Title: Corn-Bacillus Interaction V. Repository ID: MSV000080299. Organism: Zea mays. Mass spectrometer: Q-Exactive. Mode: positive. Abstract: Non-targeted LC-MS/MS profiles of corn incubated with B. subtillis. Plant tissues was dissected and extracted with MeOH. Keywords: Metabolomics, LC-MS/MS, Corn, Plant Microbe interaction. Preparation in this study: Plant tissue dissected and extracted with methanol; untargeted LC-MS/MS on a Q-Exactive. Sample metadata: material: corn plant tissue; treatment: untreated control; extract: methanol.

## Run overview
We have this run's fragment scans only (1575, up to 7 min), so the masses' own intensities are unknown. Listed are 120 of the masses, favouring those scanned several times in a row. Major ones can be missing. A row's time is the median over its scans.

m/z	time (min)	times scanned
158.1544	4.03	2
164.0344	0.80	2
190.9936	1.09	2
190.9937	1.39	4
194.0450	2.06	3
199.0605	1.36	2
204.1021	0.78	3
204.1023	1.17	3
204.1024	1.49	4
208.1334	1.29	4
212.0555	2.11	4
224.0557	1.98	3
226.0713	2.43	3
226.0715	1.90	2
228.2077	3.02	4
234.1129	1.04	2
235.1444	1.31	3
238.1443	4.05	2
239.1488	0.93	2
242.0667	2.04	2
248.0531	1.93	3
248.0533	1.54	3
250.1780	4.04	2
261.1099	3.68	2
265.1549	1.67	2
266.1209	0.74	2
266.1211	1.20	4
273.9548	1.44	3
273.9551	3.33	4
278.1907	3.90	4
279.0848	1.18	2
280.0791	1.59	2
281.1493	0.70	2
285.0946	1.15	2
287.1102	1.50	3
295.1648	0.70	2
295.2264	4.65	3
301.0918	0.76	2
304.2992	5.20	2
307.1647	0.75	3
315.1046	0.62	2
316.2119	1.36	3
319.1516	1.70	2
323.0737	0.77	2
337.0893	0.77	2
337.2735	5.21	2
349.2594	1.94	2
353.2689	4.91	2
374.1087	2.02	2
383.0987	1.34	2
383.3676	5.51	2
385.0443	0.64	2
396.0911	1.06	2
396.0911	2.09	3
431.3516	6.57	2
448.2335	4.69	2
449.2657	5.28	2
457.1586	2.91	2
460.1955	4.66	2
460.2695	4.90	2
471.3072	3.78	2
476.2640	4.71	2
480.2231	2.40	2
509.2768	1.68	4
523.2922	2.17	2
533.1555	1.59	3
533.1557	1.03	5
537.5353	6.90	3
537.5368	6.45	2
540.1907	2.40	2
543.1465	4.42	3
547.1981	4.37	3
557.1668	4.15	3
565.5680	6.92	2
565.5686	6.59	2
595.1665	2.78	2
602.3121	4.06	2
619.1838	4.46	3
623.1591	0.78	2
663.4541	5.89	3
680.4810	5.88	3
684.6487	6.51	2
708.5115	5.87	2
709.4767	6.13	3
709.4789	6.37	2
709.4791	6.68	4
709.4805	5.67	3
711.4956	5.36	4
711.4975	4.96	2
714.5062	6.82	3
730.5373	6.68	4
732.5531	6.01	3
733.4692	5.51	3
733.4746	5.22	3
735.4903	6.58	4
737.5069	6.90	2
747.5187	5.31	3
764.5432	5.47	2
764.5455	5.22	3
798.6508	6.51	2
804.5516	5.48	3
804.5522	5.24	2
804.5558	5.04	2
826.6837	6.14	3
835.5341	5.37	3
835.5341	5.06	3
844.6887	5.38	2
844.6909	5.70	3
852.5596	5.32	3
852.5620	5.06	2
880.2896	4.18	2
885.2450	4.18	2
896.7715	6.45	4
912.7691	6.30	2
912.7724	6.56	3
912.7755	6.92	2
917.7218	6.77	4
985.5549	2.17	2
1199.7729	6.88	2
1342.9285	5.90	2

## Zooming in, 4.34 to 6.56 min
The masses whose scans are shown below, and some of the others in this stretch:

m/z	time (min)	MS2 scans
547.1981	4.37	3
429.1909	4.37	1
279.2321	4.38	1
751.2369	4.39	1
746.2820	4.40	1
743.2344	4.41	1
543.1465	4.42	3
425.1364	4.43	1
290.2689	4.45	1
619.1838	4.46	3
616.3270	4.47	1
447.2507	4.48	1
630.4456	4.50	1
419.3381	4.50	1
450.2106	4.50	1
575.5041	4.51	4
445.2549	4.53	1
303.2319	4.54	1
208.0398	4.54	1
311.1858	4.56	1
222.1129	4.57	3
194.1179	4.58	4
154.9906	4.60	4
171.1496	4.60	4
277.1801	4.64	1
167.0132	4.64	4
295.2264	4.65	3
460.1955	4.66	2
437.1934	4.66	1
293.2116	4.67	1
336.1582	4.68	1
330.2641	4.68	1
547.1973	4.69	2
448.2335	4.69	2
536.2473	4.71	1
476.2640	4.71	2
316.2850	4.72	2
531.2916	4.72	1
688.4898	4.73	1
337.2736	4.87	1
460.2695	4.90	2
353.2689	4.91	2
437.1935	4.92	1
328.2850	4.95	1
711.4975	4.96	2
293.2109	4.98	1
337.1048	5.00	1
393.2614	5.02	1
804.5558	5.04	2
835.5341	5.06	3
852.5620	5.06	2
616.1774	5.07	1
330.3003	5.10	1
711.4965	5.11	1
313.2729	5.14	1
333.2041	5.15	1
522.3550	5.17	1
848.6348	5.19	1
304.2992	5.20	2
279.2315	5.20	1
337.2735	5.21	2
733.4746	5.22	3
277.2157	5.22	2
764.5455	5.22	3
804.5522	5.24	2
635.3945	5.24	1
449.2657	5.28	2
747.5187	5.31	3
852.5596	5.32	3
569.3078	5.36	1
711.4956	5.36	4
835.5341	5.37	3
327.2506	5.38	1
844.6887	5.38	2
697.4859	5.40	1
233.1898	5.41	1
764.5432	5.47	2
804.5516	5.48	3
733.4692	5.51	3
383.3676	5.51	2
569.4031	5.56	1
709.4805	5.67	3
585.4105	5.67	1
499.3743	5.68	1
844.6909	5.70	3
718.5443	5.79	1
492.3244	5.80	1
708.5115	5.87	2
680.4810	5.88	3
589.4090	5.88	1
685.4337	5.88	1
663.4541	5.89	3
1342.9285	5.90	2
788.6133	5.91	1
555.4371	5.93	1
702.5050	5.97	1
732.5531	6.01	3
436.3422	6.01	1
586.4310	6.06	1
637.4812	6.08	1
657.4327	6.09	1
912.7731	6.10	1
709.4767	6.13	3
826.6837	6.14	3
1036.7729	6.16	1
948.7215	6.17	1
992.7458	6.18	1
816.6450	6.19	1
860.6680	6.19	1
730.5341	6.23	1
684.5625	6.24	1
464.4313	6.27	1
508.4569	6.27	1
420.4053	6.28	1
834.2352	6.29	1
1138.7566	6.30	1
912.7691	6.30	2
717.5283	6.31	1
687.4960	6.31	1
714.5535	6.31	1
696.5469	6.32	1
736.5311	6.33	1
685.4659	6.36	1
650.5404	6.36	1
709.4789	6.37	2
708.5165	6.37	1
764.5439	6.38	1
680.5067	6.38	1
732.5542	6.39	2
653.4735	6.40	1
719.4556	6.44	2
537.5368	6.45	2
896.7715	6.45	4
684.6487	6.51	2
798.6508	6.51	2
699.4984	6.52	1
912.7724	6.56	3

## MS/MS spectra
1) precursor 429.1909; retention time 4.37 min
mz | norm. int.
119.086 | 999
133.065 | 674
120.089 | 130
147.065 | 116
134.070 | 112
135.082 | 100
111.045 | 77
Ion formula probably C24H29O7+.
Assigned peaks: 119.086: C9H11+; 133.065: C9H9O+; 147.065: C6H11O4+

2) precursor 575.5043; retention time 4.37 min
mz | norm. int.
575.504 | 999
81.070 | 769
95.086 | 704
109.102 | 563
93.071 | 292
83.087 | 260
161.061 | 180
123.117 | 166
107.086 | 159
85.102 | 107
Ion formula probably C37H67O4+. The call may need more than this one scan.
Assigned peaks: 81.070: C6H9+; 83.087: C6H11+; 85.102: C6H13+; 93.071: C7H9+; 95.086: C7H11+; 107.086: C8H11+; 109.102: C8H13+; 123.117: C9H15+; 575.504: precursor

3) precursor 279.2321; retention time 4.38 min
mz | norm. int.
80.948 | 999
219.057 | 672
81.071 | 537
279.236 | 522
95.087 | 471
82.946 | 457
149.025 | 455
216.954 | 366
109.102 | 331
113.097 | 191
Ion formula C18H31O2+; adduct and structure open. A better scan would help confirm this.

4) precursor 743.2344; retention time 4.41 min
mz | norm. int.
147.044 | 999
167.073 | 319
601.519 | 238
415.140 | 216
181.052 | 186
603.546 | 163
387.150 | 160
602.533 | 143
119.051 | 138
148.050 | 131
No confident match or formula.

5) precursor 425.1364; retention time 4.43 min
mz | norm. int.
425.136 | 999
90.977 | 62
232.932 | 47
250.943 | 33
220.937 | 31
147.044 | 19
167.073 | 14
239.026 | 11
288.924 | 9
Ion formula C22H26KO6+; adduct and structure open. Another ion of the same compound would help confirm this.

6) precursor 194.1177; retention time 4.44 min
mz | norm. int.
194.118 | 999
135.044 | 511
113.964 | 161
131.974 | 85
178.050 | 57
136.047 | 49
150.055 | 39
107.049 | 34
Ion formula probably C11H16NO2+.
Assigned peaks: 107.049: C7H7O+ loss of C4H9NO; 135.044: C8H7O2+ loss of C3H9N; 150.055: C8H8NO2+ loss of C3H8; 194.118: precursor

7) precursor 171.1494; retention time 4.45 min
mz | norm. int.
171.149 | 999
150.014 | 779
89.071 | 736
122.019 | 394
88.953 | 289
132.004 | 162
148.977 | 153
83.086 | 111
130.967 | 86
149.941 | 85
Ion formula probably C9H19N2O+. The call may need more than this one scan.

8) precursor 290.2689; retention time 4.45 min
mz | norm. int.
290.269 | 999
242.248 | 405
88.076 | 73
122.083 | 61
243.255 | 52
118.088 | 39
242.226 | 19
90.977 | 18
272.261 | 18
Likely formula C16H35NO3 ([M+H]+, ion C16H36NO3+).
Assigned peaks: 88.076: C4H10NO+; 242.248: C15H32NO+ loss of CH4O2; 290.269: precursor
Chance of each structure for C16H35NO3 [M+H]+: N,N-bis(2-hydroxyethyl)dodecan-1-amine oxide, CCCCCCCCCCCC[N+]([O-])(CCO)CCO, p=0.46; something else, p=0.54

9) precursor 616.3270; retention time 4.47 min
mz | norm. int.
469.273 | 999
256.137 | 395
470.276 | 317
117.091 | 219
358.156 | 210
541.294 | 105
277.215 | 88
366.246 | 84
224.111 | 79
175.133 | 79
Losses from the precursor: C2H5NO2 to 541.294.

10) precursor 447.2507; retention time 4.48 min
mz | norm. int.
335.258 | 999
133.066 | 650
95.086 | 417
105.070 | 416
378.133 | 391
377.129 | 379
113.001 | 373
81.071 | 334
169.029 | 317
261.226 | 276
Ion formula C22H40O7P+; adduct and structure open. A better scan would help confirm this.

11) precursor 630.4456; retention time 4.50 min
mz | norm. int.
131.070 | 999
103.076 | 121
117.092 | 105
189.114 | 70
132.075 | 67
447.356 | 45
Likely formula C30H60O12 ([M+NH4]+, ion C30H64NO12+).
Assigned peaks: 103.076: C5H11O2+; 131.070: C6H11O3+
Chance of each structure for C30H60O12 [M+NH4]+: CC(O)COC(C)COC(C)COC(C)COC(C)COC(C)COC(C)COC(C)COC(C)COC(C)C(=O)O (in silico), p=0.17; CC(O)COC(C)COC(C)COC(C)COC(C)COC(C)COC(C)COC(C)COC(C)COCCC(=O)O, p=0.06; something else, p=0.77

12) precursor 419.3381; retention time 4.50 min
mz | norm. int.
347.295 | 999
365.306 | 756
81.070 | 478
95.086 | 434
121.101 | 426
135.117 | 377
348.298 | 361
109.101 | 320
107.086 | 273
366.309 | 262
Losses from the precursor: 3 H2O to 365.306. Fragments with one fitting formula: 135.117 C10H15+, 121.101 C9H13+, 109.101 C8H13+, 107.086 C8H11+, 95.086 C7H11+, 81.070 C6H9+. Candidate ion formulas, none certain: C23H47O6+ 0.33.

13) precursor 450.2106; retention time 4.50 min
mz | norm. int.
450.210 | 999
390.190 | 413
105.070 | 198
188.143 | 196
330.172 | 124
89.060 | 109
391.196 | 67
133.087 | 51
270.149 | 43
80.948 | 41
Losses from the precursor: C2H4O2 to 390.190. Fragments with one fitting formula: 105.070 C8H9+, 89.060 C4H9O2+. Commonly read as 89.060 (polyethylene glycol unit), though other structures fit.

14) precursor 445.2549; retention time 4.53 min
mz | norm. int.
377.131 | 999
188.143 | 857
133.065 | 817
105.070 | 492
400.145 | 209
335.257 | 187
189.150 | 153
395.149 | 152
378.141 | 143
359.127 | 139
Fragments with one fitting formula: 105.070 C8H9+.

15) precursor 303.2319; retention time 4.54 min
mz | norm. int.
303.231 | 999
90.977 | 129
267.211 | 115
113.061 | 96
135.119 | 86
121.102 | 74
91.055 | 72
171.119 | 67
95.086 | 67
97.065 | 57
Ion formula C20H31O2+; adduct and structure open.
Assigned peaks: 91.055: C7H7+; 95.086: C7H11+; 97.065: C6H9O+; 113.061: C6H9O2+; 121.102: C9H13+; 267.211: C20H27+ loss of 2 H2O; 303.231: precursor

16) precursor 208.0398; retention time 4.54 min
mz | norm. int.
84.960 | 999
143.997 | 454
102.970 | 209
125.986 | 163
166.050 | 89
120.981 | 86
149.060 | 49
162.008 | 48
Likely calcium adduct ion: CaC7H10N3O2+.

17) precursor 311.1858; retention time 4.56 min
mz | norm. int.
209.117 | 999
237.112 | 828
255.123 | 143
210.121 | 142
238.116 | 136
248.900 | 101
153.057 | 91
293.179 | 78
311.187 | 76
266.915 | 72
Ion formula probably C17H27O5+.
Assigned peaks: 209.117: C12H17O3+; 237.112: C13H17O4+ loss of C4H10O; 255.123: C13H19O5+ loss of C4H8; 311.187: precursor

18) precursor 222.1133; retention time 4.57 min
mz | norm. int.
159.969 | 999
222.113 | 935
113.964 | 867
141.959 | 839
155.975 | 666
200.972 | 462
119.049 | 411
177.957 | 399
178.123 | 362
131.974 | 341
Ion formula probably C12H16NO3+. A better scan would help confirm this. Much of the strong signal is not assigned to this ion.

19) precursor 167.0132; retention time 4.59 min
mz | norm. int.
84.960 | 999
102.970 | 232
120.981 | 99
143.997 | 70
Reads as inorganic or metal-containing ion.

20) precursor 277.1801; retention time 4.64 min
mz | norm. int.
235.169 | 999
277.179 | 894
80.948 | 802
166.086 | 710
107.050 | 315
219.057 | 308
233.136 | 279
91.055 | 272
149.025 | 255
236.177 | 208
Ion formula C17H25O3+; adduct and structure open. A better scan would help confirm this.

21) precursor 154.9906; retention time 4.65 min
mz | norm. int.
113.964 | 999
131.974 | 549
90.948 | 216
Reads as inorganic or metal-containing ion.

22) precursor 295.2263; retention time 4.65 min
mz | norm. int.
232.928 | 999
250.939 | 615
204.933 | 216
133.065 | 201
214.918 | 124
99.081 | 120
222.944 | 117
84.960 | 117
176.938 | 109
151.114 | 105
Ion formula probably C18H31O3+. A better scan would help confirm this. Much of the strong signal is not assigned to this ion.

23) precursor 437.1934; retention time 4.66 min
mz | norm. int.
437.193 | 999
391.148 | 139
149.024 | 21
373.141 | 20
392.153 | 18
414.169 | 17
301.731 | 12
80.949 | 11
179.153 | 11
Ion formula probably C24H30NaO6+. A better scan would help confirm this.

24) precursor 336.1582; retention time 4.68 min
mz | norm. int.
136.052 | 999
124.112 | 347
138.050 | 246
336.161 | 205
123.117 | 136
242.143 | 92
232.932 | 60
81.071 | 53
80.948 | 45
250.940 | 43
Fragments with one fitting formula: 124.112 C8H14N+, 123.117 C9H15+, 81.071 C6H9+.

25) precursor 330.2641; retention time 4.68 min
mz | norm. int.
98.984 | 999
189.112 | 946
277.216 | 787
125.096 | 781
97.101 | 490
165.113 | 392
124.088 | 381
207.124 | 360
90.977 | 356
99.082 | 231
Likely formula C18H32O4 ([M+NH4]+, ion C18H36NO4+).
Assigned peaks: 97.101: C7H13+; 99.082: C6H11O+; 125.096: C8H13O+; 189.112: C9H17O4+; 277.216: C18H29O2+ loss of 2 H2O + NH3

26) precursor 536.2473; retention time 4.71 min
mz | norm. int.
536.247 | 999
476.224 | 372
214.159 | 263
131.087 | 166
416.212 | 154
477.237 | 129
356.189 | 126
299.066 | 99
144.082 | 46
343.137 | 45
Losses from the precursor: C2H4O2 to 476.224. Fragments with one fitting formula: 144.082 C10H10N+.

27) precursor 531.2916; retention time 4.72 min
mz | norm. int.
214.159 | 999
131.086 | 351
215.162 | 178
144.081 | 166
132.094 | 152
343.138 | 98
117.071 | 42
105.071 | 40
Fragments with one fitting formula: 144.081 C10H10N+, 131.086 C10H11+.

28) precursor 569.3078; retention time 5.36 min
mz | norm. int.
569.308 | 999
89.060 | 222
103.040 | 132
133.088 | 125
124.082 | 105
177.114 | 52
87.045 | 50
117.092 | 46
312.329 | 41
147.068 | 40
Fragments with one fitting formula: 117.092 C6H13O2+, 103.040 C4H7O3+, 89.060 C4H9O2+, 87.045 C4H7O2+. Commonly read as 89.060 (polyethylene glycol unit), though other structures fit.

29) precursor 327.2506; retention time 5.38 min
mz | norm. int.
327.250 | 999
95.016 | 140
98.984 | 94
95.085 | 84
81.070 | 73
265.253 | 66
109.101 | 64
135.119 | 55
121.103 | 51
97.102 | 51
Ion formula C17H36NaO4+; adduct and structure open. Another ion of the same compound would help confirm this.

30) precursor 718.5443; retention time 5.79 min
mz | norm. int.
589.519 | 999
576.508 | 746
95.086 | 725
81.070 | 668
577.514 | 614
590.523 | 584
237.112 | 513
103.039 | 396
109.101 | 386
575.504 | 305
Ion formula probably C39H77NO8P+.
Assigned peaks: 81.070: C6H9+; 95.086: C7H11+; 103.039: C4H7O3+; 109.101: C8H13+; 237.112: C13H17O4+; 575.504: C37H67O4+; 589.519: C38H69O4+

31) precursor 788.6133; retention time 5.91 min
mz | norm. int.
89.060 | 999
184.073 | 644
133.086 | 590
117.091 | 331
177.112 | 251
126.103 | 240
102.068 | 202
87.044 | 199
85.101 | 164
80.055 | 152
[M+H]+ of PC 36:1, C44H86NO8P (rule-based lipid annotation). Sum composition; the individual chains are not resolved.
Assigned peaks: 85.101: C6H13+; 87.044: C4H7O2+; 117.091: C6H13O2+; 184.073: C5H15NO4P+

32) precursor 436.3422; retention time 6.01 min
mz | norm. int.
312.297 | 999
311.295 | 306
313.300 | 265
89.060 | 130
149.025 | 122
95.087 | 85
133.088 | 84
Fragments with one fitting formula: 95.087 C7H11+, 89.060 C4H9O2+.

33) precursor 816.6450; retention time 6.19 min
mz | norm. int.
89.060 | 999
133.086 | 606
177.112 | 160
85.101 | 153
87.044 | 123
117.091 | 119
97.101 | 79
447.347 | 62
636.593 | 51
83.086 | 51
Likely formula C42H86O13 ([M+NH4]+, ion C42H90NO13+).
Assigned peaks: 83.086: C6H11+; 85.101: C6H13+; 87.044: C4H7O2+; 89.060: C4H9O2+; 97.101: C7H13+; 117.091: C6H13O2+; 133.086: C6H13O3+; 177.112: C8H17O4+; 447.347: C28H47O4+; 636.593: C40H78NO4+

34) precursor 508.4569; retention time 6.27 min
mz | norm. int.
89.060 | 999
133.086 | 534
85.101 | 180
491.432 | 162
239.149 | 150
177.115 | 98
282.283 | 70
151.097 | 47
[M+NH4]+ of C28H58O6; a weak lead is 2-[2-[2-[2-(2-octadecoxyethoxy)ethoxy]ethoxy]ethoxy]ethanol, CCCCCCCCCCCCCCCCCCOCCOCCOCCOCCOCCO or something close to it. Likely class: Organooxygen compounds.
Assigned peaks: 85.101: C6H13+; 151.097: C6H15O4+; 239.149: C10H23O6+; 491.432: C28H59O6+ loss of NH3

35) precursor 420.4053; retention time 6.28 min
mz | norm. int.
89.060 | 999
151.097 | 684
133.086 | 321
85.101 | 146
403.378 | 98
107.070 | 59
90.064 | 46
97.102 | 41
[M+NH4]+ of C24H50O4; a weak lead is 2-[2-(2-octadecoxyethoxy)ethoxy]ethanol, CCCCCCCCCCCCCCCCCCOCCOCCOCCO or something close to it. Likely class: Organooxygen compounds.
Assigned peaks: 85.101: C6H13+; 97.102: C7H13+; 107.070: C4H11O3+; 151.097: C6H15O4+; 403.378: C24H51O4+ loss of NH3

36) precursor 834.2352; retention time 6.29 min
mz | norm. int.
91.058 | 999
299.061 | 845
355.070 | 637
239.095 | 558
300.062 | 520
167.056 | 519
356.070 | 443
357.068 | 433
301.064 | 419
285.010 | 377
Reads as siloxane background ion.

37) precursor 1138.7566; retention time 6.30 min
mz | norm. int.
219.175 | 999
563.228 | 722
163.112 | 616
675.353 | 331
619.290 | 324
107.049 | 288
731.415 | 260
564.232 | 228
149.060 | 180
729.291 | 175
Ion formula probably C69H104NO12+.
Assigned peaks: 107.049: C7H7O+; 149.060: C9H9O2+; 163.112: C11H15O+; 219.175: C15H23O+; 675.353: C40H51O9+; 729.291: C41H45O12+; 731.415: C44H59O9+
Chance of each structure for C69H100O12 [M+NH4]+: CC(C)(C)c1cc(CCC(=O)OC(OC(=O)CCc2cc(C(C)(C)C)c(O)c(C(C)(C)C)c2)(OC(=O)CCc2cc(C(C)(C)C)c(O)c(C(C)(C)C)c2)OC(=O)CCc2cc(C(C)(C)C)c(O)c(C(C)(C)C)c2)cc(C(C)(C)C)c1O, p=0.11; CC(C)(C)c1cc(CCC(=O)OCC(COC(=O)CCc2cc(C(C)(C)C)c(O)c(C(C)(C)C)c2)(COC(=O)CCc2cc(C(C)(C)C)c(O)c(C(C)(C)C)c2)COC(=O)CCc2cc(C(C)(C)C)c(O)c(C(C)(C)C)c2)ccc1O, p=0.09; something else, p=0.80

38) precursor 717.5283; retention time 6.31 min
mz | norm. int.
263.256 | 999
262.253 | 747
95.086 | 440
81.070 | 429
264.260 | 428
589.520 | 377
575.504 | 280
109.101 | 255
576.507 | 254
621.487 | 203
Ion formula probably C39H75NO8P+. The selected precursor is its M+1 isotope peak.

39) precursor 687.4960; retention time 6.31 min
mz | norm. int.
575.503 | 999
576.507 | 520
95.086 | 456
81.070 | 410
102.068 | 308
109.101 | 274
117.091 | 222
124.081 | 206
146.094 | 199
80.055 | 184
Likely formula C38H71O8P ([M+H]+, ion C38H72O8P+). Likely class: Glycerophospholipids.
Assigned peaks: 81.070: C6H9+; 95.086: C7H11+; 109.101: C8H13+; 117.091: C6H13O2+; 575.503: C37H67O4+
Chance of each structure for C38H71O8P [M+H]+: CCCCCC=CCC=CCCCCCCCC(=O)OC(COC(=O)CCCCCCCCCCCCCCC)COP(=O)(O)OC, p=0.21; CCCCCCCC=CCCCCCCCC(=O)OCC(COP(=O)(O)OC)OC(=O)CCCCCCCC=CCCCCCCC, p=0.05; something else, p=0.74

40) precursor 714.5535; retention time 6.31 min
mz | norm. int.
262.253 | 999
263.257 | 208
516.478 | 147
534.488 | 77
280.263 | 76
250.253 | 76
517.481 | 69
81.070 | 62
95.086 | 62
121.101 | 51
Tentatively the lipid HexCer 34:2;O3 (C40H75NO9, [M+H]+).
Assigned peaks: 81.070: C6H9+; 95.086: C7H11+; 121.101: C9H13+; 250.253: C17H32N+; 262.253: C18H32N+; 280.263: C18H34NO+; 516.478: C34H62NO2+; 534.488: C34H64NO3+

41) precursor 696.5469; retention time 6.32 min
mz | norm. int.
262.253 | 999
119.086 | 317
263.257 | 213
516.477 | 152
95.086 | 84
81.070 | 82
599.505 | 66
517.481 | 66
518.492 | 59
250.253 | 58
Appears at about the same time as scan 40, and the two masses fit one molecule, C40H75NO9, as [M+H]+ there and [M+H-H2O]+ here. Going by this scan only: Tentatively the lipid HexCer 34:3;O2 (C40H73NO8, [M+H]+).
Assigned peaks: 81.070: C6H9+; 95.086: C7H11+; 119.086: C9H11+; 250.253: C17H32N+; 262.253: C18H32N+; 516.477: C34H62NO2+; 518.492: C34H64NO2+; 599.505: C39H67O4+

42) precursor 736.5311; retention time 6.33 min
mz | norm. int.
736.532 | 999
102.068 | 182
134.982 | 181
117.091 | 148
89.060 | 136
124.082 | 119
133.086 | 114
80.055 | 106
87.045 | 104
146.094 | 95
Comes out with scan 40, and the two masses fit one molecule, C40H75NO9, as [M+H]+ there and [M+Na]+ here. That would make the ion C40H75NNaO9+.
Assigned peaks: 87.045: C4H7O2+; 117.091: C6H13O2+; 146.094: C8H13NNa+; 736.532: precursor

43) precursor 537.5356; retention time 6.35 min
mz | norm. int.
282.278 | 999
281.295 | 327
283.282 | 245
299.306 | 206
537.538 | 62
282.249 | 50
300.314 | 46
[M+H]+ of C34H68N2O2; a weak lead is N-[2-(hexadecanoylamino)ethyl]hexadecanamide, CCCCCCCCCCCCCCCC(=O)NCCNC(=O)CCCCCCCCCCCCCCC or something close to it. Likely class: Fatty Acyls.
Assigned peaks: 281.295: C18H37N2+; 282.278: C18H36NO+; 299.306: C18H39N2O+; 537.538: precursor

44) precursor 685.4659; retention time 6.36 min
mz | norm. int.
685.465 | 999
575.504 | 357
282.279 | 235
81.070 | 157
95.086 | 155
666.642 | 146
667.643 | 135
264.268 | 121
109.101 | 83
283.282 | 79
Ion formula probably C41H65O8+. Another ion of the same compound would help confirm this.

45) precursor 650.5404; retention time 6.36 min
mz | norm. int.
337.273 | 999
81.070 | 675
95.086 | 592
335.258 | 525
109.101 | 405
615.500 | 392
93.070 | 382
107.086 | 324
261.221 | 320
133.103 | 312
Ion formula probably C39H72NO6+.
Assigned peaks: 81.070: C6H9+; 93.070: C7H9+; 95.086: C7H11+; 107.086: C8H11+; 109.101: C8H13+; 261.221: C18H29O+; 335.258: C21H35O3+; 337.273: C21H37O3+; 615.500: C39H67O5+ loss of H2O + NH3

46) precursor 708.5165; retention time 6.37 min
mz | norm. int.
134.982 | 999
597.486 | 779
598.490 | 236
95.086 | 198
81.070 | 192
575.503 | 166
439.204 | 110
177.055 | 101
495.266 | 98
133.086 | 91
Fragments with one fitting formula: 95.086 C7H11+, 81.070 C6H9+.

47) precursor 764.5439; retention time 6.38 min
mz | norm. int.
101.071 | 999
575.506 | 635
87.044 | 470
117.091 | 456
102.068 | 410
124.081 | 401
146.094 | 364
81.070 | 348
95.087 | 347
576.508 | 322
Ion formula probably C40H79NO10P+.
Assigned peaks: 81.070: C6H9+; 87.044: C4H7O2+; 95.087: C7H11+; 117.091: C6H13O2+; 575.506: C37H67O4+; 576.508: C33H71NO4P+

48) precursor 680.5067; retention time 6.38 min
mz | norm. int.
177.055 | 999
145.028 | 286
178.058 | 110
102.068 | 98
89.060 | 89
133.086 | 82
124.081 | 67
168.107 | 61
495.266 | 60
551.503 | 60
Ion formula probably C39H70NO8+.
Assigned peaks: 145.028: C9H5O2+; 177.055: C10H9O3+; 551.503: C35H67O4+
Chance of each structure for C39H66O8 [M+NH4]+: COc1cc(C=CC(=O)OCCCCCCCCCCCCCCCCCCCCCCCCCC(=O)OCC(O)CO)ccc1O, p=0.38; COc1cc(C=CC(=O)OCC(O)COC(=O)CCCCCCCCCCCCCCCCCCCCCCCCCO)ccc1O (in silico), p=0.04; something else, p=0.58

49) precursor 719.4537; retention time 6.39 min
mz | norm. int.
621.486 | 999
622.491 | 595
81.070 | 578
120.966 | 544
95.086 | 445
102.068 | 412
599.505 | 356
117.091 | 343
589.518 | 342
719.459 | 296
Fragments with one fitting formula: 95.086 C7H11+, 81.070 C6H9+.

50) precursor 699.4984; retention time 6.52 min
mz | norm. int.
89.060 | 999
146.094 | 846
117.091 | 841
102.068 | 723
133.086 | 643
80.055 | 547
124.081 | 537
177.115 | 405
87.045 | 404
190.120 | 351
Ion formula probably C39H72O8P+. Another ion of the same compound would help confirm this.
Assigned peaks: 87.045: C4H7O2+; 117.091: C6H13O2+

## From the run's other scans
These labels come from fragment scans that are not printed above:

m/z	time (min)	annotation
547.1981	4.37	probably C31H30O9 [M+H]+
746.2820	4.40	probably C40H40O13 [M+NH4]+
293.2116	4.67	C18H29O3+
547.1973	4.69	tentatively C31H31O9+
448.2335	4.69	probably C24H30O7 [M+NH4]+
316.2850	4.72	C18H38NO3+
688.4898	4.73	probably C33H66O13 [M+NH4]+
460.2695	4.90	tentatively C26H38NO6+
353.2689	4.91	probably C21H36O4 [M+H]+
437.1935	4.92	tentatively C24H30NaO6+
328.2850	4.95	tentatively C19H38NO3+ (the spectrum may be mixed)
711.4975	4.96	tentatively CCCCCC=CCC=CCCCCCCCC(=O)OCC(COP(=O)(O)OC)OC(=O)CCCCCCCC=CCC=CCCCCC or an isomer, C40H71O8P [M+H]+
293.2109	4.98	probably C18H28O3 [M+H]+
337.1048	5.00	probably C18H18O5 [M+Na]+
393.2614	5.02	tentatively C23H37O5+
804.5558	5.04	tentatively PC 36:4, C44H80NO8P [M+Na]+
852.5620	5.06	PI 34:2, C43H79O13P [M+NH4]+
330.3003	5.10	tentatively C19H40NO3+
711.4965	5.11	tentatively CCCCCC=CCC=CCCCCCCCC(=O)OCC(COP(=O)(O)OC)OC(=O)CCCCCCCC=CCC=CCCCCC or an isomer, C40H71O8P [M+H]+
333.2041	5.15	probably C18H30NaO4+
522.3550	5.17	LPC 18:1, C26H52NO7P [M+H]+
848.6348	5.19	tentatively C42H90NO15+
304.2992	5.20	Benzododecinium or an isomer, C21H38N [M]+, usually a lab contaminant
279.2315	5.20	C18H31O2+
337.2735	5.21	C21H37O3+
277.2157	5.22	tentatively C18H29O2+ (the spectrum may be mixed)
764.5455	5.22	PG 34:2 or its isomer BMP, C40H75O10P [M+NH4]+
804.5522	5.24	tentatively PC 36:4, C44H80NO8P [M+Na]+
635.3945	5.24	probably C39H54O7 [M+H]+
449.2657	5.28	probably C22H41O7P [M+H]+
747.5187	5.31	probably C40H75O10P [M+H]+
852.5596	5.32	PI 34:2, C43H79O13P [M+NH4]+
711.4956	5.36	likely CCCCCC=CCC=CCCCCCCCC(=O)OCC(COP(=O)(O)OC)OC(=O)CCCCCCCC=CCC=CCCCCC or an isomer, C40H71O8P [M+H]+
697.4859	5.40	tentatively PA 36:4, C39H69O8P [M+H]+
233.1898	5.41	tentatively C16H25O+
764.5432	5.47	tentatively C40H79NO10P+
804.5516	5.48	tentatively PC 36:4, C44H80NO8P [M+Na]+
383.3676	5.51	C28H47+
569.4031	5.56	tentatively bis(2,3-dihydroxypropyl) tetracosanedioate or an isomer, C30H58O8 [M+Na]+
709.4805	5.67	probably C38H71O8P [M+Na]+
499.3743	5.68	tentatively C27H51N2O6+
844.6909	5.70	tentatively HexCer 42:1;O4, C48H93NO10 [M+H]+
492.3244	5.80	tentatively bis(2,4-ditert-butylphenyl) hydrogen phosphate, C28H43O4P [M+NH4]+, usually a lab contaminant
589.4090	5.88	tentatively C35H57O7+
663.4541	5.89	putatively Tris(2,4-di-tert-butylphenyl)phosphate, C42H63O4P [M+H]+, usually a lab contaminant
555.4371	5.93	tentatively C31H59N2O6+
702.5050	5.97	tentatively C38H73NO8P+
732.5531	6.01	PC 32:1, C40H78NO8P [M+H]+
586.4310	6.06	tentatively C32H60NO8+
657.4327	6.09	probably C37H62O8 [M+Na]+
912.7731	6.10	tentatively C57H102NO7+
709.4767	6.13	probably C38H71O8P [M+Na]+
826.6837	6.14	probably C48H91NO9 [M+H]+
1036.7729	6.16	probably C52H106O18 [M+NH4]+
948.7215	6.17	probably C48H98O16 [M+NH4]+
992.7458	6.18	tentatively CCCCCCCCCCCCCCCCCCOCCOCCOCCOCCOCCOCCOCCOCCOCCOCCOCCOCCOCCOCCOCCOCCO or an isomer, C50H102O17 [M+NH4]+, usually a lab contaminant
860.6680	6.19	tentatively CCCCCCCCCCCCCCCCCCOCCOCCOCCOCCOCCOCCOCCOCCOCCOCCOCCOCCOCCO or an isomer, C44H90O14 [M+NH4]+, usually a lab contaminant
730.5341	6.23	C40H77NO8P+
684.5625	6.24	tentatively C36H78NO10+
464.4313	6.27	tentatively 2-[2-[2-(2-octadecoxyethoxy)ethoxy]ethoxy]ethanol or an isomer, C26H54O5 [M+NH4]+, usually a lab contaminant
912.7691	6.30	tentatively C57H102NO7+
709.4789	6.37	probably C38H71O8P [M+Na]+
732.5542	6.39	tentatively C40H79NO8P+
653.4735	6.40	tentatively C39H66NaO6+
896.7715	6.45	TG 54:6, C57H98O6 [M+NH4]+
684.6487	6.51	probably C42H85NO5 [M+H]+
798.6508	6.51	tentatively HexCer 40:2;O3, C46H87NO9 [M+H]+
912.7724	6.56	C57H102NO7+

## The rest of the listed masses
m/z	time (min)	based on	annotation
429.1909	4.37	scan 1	tentatively C24H29O7+
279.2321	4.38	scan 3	probably C18H31O2+
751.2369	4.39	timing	probably [M+Na]+ of the molecule that gives 746.2820 (C40H40O13)
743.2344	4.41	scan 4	unknown
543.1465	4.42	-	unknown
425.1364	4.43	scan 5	probably C22H26KO6+
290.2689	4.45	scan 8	probably C16H35NO3 [M+H]+
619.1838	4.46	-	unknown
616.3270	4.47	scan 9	unknown
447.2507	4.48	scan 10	probably C22H40O7P+
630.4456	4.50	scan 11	probably C30H60O12 [M+NH4]+
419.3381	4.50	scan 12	unknown
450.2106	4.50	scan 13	unknown
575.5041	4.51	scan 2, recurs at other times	tentatively C37H67O4+ (perhaps background, or a peak's tail)
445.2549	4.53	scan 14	unknown
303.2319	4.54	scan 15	C20H31O2+
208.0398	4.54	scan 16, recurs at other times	probably a calcium adduct ion (perhaps background, or a peak's tail)
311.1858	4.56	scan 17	tentatively C17H27O5+
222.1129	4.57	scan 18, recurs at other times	tentatively C12H16NO3+ (the spectrum may be mixed) (perhaps background, or a peak's tail)
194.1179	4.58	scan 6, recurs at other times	tentatively C11H16NO2+ (perhaps background, or a peak's tail)
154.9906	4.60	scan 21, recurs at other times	probably an inorganic or metal-containing ion (perhaps background, or a peak's tail)
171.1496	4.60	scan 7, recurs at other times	tentatively C9H19N2O+ (perhaps background, or a peak's tail)
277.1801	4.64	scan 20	probably C17H25O3+
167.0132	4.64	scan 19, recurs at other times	probably an inorganic or metal-containing ion (perhaps background, or a peak's tail)
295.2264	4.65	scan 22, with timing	probably [M+H-H2O]+ of the molecule that gives 330.2641 (C18H32O4)
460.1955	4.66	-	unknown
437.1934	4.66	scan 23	tentatively C24H30NaO6+
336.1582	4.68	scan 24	unknown
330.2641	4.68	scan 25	probably C18H32O4 [M+NH4]+
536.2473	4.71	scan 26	unknown
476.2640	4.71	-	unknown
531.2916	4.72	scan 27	unknown
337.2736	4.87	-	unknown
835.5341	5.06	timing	probably [M+H]+ of the molecule that gives 852.5620 (PI 34:2)
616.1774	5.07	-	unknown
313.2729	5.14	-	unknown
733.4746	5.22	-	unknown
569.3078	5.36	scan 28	unknown
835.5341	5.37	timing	probably [M+H]+ of the molecule that gives 852.5596 (PI 34:2)
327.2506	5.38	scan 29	probably C17H36NaO4+
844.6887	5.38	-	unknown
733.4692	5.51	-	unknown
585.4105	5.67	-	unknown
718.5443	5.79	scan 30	tentatively C39H77NO8P+
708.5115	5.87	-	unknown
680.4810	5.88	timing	probably [M+NH4]+ of the molecule that gives 663.4541 (putatively Tris(2,4-di-tert-butylphenyl)phosphate), usually a lab contaminant
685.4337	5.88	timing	probably [M+Na]+ of the molecule that gives 663.4541 (putatively Tris(2,4-di-tert-butylphenyl)phosphate), usually a lab contaminant
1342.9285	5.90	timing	probably [2M+NH4]+ of the molecule that gives 663.4541 (putatively Tris(2,4-di-tert-butylphenyl)phosphate), usually a lab contaminant
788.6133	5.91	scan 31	PC 36:1, C44H86NO8P [M+H]+
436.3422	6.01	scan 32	unknown
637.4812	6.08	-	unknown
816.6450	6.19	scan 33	probably C42H86O13 [M+NH4]+
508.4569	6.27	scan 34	tentatively 2-[2-[2-[2-(2-octadecoxyethoxy)ethoxy]ethoxy]ethoxy]ethanol or an isomer, C28H58O6 [M+NH4]+, usually a lab contaminant
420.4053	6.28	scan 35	tentatively 2-[2-(2-octadecoxyethoxy)ethoxy]ethanol or an isomer, C24H50O4 [M+NH4]+, usually a lab contaminant
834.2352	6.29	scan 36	probably a siloxane background ion
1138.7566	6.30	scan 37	tentatively C69H104NO12+
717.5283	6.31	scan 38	perhaps an isotope peak of C39H75NO8P+
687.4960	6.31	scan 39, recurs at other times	probably C38H71O8P [M+H]+ (perhaps background, or a peak's tail)
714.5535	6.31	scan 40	tentatively HexCer 34:2;O3, C40H75NO9 [M+H]+
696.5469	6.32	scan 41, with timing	tentatively HexCer 34:3;O2, C40H73NO8 [M+H]+, though it may just be [M+H-H2O]+ of the molecule that gives 714.5535 (tentatively HexCer 34:2;O3)
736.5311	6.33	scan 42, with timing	probably [M+Na]+ of the molecule that gives 714.5535 (tentatively HexCer 34:2;O3)
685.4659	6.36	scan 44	tentatively C41H65O8+
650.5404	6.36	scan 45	tentatively C39H72NO6+
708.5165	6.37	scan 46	unknown
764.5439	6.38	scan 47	tentatively C40H79NO10P+
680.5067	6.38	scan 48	tentatively C39H70NO8+
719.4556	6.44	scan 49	unknown
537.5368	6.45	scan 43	tentatively N-[2-(hexadecanoylamino)ethyl]hexadecanamide or an isomer, C34H68N2O2 [M+H]+, usually a lab contaminant
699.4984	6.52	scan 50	tentatively C39H72O8P+

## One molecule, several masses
- At 4.40 min, 2 masses probably come from one molecule, C40H40O13: 746.2820 [M+NH4]+ and 751.2369 [M+Na]+.
- At 4.68 min, 2 masses probably come from one molecule, C18H32O4: 330.2641 [M+NH4]+ and 295.2264 [M+H-H2O]+.
- At 5.06 min, 2 masses probably come from one molecule, PI 34:2 (C43H79O13P): 852.5620 [M+NH4]+ and 835.5341 [M+H]+.
- At 5.32 min, 2 masses probably come from one molecule, PI 34:2 (C43H79O13P): 852.5596 [M+NH4]+ and 835.5341 [M+H]+.
- At 5.89 min, 4 masses probably come from one molecule, putatively Tris(2,4-di-tert-butylphenyl)phosphate (C42H63O4P), usually a lab contaminant: 663.4541 [M+H]+, 685.4337 [M+Na]+, 680.4810 [M+NH4]+ and 1342.9285 [2M+NH4]+.
- At 6.31 min, 2 masses probably come from one molecule, tentatively HexCer 34:2;O3 (C40H75NO9): 714.5535 [M+H]+ and 736.5311 [M+Na]+.